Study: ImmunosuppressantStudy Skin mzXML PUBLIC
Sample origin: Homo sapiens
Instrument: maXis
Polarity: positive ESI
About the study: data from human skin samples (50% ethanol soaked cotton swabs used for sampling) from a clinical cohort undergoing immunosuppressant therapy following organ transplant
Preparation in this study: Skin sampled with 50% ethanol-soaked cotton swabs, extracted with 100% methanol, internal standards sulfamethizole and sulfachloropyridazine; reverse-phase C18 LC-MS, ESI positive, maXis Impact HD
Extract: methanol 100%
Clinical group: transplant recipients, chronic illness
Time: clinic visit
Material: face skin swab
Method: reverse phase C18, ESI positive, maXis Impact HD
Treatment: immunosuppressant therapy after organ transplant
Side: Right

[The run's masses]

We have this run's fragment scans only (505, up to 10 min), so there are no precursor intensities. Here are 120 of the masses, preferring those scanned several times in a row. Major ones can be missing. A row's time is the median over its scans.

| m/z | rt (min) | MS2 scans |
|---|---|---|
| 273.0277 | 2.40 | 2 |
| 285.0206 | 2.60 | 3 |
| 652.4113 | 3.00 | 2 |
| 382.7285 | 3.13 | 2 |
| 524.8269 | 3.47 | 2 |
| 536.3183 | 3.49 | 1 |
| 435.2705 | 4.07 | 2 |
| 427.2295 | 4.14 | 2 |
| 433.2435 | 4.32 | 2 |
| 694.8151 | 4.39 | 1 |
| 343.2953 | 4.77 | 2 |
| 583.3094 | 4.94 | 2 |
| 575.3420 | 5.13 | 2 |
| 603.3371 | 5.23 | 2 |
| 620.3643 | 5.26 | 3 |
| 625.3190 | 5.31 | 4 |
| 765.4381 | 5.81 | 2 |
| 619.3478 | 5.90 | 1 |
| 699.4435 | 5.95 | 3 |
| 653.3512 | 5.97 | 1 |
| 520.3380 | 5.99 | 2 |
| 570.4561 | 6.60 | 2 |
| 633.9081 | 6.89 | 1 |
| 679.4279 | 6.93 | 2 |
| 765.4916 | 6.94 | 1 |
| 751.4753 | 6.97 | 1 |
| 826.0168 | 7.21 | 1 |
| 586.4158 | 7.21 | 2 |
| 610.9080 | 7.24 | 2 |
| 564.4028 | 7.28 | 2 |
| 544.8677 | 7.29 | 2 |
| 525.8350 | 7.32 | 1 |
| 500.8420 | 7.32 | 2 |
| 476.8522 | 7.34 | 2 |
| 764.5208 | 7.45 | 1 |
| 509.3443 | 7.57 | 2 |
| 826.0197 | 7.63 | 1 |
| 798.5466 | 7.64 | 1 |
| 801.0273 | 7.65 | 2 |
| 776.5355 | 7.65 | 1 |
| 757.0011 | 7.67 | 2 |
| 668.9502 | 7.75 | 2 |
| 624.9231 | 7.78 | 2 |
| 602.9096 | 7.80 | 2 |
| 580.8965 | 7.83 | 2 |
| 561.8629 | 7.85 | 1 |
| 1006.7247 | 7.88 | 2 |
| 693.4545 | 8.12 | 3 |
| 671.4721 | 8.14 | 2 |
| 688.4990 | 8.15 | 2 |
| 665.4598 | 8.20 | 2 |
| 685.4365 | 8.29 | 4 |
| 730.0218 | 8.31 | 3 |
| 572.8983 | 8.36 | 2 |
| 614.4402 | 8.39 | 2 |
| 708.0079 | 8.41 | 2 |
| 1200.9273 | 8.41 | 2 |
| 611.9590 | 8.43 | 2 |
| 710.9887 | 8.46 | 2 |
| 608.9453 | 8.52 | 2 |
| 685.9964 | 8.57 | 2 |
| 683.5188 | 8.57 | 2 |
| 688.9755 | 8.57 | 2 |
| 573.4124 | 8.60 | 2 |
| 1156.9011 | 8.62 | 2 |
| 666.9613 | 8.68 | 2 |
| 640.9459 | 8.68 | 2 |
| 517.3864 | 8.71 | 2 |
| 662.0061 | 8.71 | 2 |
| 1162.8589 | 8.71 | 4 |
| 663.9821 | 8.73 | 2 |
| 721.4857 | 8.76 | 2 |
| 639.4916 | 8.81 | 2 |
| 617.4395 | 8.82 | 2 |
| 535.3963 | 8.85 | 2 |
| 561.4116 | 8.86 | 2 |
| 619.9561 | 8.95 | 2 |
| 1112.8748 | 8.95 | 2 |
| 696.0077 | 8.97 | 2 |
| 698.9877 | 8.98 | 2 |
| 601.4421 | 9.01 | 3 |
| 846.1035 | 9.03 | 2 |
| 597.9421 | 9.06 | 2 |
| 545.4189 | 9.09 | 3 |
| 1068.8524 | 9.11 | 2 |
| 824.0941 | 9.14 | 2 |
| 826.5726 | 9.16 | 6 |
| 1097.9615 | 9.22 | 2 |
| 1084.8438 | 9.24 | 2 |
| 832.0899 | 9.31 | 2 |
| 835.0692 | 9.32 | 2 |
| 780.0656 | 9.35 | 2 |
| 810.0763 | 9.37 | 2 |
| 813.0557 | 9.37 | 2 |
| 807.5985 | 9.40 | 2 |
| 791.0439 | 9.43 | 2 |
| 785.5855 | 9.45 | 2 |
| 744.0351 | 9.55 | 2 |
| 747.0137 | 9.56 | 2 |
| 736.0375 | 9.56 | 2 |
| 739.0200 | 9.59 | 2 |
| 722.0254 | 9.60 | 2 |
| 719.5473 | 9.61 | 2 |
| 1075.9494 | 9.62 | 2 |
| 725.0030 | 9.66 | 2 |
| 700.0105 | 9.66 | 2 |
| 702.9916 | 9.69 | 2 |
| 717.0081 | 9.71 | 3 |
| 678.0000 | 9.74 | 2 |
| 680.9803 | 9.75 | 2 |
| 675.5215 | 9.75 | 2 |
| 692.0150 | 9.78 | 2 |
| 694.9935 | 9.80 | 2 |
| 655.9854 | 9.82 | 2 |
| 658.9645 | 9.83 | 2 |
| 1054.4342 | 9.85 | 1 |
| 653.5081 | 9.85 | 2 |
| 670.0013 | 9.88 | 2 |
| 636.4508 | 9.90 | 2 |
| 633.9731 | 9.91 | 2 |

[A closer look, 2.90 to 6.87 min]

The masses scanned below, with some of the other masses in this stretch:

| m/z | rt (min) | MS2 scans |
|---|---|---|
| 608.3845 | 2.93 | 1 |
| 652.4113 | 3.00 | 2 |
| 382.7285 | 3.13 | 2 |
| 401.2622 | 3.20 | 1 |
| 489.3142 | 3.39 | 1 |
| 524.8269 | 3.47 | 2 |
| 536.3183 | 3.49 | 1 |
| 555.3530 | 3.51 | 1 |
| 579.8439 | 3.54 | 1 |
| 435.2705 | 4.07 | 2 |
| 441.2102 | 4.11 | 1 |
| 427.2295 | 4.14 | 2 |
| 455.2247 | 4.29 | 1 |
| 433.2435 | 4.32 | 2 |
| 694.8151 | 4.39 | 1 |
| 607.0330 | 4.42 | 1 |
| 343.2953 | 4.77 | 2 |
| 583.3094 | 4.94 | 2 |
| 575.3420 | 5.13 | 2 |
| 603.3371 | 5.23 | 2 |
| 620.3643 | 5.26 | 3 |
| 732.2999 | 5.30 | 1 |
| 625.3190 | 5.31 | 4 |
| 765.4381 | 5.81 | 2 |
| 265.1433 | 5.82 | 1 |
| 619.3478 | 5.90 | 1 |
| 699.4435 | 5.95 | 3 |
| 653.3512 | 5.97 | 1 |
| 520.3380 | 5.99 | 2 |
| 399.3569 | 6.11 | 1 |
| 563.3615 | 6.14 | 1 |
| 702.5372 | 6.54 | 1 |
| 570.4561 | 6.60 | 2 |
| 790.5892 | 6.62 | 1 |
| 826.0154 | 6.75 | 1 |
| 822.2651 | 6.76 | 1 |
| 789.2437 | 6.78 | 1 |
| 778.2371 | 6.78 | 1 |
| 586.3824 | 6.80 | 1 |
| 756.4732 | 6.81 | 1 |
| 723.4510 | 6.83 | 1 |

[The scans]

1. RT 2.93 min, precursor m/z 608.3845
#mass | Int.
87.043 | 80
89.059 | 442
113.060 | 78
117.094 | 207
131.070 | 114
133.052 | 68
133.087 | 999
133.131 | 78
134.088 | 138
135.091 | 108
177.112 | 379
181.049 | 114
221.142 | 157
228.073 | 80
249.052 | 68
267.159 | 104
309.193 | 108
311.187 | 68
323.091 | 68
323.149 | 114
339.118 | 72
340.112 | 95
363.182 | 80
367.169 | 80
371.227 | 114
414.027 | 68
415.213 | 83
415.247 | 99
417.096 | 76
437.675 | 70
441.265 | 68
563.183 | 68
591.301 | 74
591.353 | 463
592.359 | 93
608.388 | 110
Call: Best structure, with high confidence: HO-PEG13-OH, OCCOCCOCCOCCOCCOCCOCCOCCOCCOCCOCCOCCOCCO (C26H54O14, [M+NH4]+). (p = 1.00). Likely class: Organooxygen compounds.
Structure candidates for C26H54O14 [M+NH4]+, most likely first: HO-PEG13-OH, OCCOCCOCCOCCOCCOCCOCCOCCOCCOCCOCCOCCOCCO 1.00 | not listed 0.00
Assigned peaks: 608.388 C26H58NO14+ precursor | 371.227 C16H35O9+ (*OCCOCCOCCOCCOCCOCCOCCOCCO) | 323.149 C17H23O6+ | 311.187 C17H27O5+ | 309.193 C14H29O7+ (*CCOCCOCCOCCOCCOCCOCCO) | 267.159 C15H23O4+ | 221.142 C13H19NO2+• | 181.049 C9H9O4+ | 131.070 C6H11O3+ | 113.060 C6H9O2+ | 89.059 C4H9O2+ (*CCOCCO) | 87.043 C4H7O2+

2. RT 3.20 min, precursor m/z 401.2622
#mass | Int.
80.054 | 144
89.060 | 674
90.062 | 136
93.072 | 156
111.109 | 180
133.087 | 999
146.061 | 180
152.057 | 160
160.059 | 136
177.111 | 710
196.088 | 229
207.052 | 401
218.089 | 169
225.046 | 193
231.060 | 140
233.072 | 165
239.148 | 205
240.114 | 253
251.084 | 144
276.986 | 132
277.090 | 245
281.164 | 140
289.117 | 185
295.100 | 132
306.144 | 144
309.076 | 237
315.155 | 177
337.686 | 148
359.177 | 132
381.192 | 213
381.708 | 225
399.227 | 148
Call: Low-mass fragments fit 89.060 C4H9O2+. No confident formula. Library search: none.

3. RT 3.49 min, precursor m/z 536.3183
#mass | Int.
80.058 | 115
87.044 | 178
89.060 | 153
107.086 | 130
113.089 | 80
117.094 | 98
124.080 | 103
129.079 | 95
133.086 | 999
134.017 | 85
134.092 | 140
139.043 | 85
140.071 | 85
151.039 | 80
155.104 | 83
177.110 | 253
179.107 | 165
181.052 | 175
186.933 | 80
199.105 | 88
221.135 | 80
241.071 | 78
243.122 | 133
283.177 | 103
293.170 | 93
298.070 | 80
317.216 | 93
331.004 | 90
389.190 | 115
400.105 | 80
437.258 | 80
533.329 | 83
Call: Low-mass fragments fit 107.086 C8H11+, 89.060 C4H9O2+, 87.044 C4H7O2+. No confident formula. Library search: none.

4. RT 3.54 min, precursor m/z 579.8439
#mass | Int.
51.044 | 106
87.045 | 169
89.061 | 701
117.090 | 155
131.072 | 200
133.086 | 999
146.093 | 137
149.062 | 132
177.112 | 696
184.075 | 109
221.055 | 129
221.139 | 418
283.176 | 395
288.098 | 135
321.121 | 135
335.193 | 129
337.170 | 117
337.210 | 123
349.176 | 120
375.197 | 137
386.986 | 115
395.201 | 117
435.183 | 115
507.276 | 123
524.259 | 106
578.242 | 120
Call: Low-mass fragments fit 89.061 C4H9O2+. No confident formula. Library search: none.

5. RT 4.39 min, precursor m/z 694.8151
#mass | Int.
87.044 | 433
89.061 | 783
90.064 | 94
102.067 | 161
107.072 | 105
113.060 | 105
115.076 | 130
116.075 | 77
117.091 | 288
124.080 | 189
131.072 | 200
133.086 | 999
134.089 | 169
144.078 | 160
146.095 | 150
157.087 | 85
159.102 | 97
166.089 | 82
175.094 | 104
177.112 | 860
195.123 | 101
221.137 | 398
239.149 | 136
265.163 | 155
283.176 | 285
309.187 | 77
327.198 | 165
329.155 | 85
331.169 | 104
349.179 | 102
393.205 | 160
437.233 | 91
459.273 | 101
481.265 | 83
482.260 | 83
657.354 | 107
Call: Low-mass fragments fit 157.087 C8H13O3+, 117.091 C6H13O2+, 115.076 C6H11O2+, 87.044 C4H7O2+. No confident formula. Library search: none.

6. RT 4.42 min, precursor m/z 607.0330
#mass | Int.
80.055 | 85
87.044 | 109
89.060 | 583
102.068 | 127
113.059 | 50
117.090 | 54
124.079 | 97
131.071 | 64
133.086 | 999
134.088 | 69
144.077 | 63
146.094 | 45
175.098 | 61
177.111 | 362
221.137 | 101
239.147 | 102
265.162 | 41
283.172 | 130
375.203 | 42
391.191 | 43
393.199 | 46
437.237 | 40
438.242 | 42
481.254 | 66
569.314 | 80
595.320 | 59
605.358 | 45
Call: Low-mass fragments fit 131.071 C6H11O3+, 89.060 C4H9O2+, 87.044 C4H7O2+. No confident formula. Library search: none.

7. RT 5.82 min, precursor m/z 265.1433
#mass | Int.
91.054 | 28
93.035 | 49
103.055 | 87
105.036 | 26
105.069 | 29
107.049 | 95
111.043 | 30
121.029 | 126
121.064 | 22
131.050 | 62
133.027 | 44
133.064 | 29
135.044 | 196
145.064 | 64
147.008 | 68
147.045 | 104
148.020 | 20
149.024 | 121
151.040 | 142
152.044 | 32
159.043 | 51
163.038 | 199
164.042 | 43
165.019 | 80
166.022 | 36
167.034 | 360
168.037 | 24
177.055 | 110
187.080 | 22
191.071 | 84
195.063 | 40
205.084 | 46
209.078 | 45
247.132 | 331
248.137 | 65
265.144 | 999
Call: Composition C15H21O4+; not identified further. (p = 1.00). Likely class: Organooxygen compounds.
Assigned peaks: 265.144 C15H21O4+ precursor | 247.132 C15H19O3+ | 191.071 C11H11O3+ | 177.055 C10H9O3+ | 167.034 C8H7O4+ | 165.019 C8H5O4+ | 163.038 C9H7O3+ | 151.040 C8H7O3+ | 149.024 C8H5O3+ | 145.064 C10H9O+ | 135.044 C8H7O2+ | 133.064 C9H9O+ | 131.050 C9H7O+ | 121.064 C8H9O+ | 121.029 C7H5O2+ | 111.043 C6H7O2+ | 107.049 C7H7O+ | 103.055 C8H7+ | 91.054 C7H7+

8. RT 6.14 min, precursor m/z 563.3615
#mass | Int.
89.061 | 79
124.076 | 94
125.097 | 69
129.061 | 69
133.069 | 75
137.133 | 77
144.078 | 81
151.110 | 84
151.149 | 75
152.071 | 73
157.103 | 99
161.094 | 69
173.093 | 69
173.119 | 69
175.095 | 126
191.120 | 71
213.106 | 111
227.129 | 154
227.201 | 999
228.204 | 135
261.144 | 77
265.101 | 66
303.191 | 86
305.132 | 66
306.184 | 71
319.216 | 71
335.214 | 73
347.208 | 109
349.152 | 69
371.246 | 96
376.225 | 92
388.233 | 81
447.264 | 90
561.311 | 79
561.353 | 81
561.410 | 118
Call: Low-mass fragments fit 152.071 C8H10NO2+, 137.133 C10H17+, 125.097 C8H13O+, 124.076 C7H10NO+, 89.061 C4H9O2+. No confident formula. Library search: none.

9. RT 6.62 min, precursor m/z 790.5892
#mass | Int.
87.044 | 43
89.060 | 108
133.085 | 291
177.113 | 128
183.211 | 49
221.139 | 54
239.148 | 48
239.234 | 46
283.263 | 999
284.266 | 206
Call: Tentatively CCCCCCCCCCCCCOCCOCCOCCOCCOCCOCCOCCOCCOCCOCCOCCOCCOCCO or a related isomer (C39H80O14, [M+NH4]+). (p = 0.51). Likely class: Organooxygen compounds.
Structure candidates for C39H80O14 [M+NH4]+, most likely first: CCCCCCCCCCCCCOCCOCCOCCOCCOCCOCCOCCOCCOCCOCCOCCOCCOCCO 0.41 | CC(C)CCCCCCCCCCOCCOCCOCCOCCOCCOCCOCCOCCOCCOCCOCCOCCOCCO 0.05 | not listed 0.54
Assigned peaks: 239.148 C10H23O6+ | 221.139 C10H21O5+ | 183.211 C13H27+ | 89.060 C4H9O2+ | 87.044 C4H7O2+

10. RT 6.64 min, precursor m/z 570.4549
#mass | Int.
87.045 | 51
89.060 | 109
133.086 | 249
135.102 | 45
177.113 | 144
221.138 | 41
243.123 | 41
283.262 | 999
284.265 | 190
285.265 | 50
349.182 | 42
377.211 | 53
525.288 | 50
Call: C29H64NO9+; most likely C29H60O9 as [M+NH4]+. No structure assigned. This scan alone may not settle the call. (p = 0.74).
Structure candidates for C29H60O9 [M+NH4]+, most likely first: CCCCCCCCCCCCCOCCOCCOCCOCCOCCOCCOCCOCCO 0.31 | CC(C)CCCCCCCCCCOCCOCCOCCOCCOCCOCCOCCOCCO 0.04 | CCCCCCCCOCCOCCOCCOCCOCCOCCOCCOCCOCCCCC 0.03 | CCCCCCCOCCOCCOCCOCCOCCOCCOCCOCCOCCCCCC 0.03 | not listed 0.59
Assigned peaks: 243.123 C12H19O5+ | 221.138 C10H21O5+ | 135.102 C6H15O3+ | 89.060 C4H9O2+

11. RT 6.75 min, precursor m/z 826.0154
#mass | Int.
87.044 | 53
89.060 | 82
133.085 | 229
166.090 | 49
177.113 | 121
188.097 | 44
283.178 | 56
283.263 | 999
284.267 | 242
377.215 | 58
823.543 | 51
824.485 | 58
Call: Low-mass fragments fit 89.060 C4H9O2+, 87.044 C4H7O2+. No confident formula. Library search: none.

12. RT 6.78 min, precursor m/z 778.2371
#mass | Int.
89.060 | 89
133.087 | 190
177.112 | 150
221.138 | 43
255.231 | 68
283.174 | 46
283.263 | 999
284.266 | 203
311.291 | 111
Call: Low-mass fragments fit 89.060 C4H9O2+. No confident formula. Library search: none.

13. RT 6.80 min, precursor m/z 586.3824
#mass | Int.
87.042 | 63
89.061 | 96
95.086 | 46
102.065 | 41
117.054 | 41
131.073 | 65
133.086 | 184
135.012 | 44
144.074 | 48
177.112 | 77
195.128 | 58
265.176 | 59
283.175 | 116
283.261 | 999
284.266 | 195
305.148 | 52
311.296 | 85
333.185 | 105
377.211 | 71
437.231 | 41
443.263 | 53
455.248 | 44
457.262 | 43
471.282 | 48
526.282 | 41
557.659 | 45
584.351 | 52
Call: Tentative composition C27H56NO12+. This spectrum alone may not be enough to confirm it.

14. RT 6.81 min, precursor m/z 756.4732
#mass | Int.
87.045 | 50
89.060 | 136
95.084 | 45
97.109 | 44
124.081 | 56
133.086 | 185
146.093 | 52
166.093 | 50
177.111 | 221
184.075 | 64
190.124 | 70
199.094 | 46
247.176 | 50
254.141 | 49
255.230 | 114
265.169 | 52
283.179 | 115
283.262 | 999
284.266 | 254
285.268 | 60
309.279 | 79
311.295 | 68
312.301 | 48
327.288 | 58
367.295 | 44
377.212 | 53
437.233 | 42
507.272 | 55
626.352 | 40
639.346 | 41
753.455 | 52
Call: Low-mass fragments fit 89.060 C4H9O2+. No confident formula. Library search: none.

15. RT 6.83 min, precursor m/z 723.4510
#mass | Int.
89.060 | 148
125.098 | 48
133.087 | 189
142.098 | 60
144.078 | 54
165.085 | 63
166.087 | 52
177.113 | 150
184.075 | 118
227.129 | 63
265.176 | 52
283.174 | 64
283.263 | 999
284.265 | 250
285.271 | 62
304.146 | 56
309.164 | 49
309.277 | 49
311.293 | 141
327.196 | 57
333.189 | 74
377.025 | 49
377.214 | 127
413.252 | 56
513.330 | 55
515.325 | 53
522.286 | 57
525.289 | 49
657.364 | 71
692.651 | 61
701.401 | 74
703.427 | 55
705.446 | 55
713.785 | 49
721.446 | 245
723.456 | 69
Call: Low-mass fragments fit 89.060 C4H9O2+. No confident formula. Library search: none.

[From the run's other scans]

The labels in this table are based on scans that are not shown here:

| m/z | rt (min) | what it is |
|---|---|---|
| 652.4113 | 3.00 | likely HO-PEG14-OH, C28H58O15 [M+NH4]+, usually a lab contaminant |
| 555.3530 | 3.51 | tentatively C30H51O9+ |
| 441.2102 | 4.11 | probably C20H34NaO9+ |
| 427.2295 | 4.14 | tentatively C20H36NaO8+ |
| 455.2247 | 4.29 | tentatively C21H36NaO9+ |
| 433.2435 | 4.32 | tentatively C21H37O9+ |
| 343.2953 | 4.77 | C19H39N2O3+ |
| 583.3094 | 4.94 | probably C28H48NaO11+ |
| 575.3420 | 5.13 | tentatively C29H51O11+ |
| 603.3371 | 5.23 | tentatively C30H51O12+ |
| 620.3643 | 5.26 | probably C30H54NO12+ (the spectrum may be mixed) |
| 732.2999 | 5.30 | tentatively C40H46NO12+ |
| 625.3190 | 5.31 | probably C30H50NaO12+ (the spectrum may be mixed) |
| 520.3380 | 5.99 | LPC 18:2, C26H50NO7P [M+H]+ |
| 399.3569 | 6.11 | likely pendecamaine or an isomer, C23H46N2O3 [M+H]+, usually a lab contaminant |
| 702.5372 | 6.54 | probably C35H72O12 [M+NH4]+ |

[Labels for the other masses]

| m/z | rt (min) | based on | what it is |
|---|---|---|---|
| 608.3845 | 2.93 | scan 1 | HO-PEG13-OH, C26H54O14 [M+NH4]+, usually a lab contaminant |
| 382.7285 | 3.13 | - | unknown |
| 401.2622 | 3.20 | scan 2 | unknown |
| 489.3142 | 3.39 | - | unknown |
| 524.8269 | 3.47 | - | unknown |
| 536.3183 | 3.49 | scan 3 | unknown |
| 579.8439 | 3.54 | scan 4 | unknown |
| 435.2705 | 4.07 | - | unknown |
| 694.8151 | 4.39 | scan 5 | unknown |
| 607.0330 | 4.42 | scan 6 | unknown |
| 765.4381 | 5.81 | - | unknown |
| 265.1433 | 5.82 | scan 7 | C15H21O4+ |
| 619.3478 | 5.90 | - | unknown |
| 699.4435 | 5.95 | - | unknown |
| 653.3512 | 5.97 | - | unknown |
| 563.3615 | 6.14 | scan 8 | unknown |
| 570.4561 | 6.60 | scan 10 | probably C29H60O9 [M+NH4]+ |
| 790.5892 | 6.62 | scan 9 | tentatively CCCCCCCCCCCCCOCCOCCOCCOCCOCCOCCOCCOCCOCCOCCOCCOCCOCCO or an isomer, C39H80O14 [M+NH4]+, usually a lab contaminant |
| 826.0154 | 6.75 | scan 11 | unknown |
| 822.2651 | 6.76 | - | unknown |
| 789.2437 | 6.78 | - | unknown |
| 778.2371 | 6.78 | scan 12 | unknown |
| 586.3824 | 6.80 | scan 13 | tentatively C27H56NO12+ |
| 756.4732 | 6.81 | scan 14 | unknown |
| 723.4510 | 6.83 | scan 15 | unknown |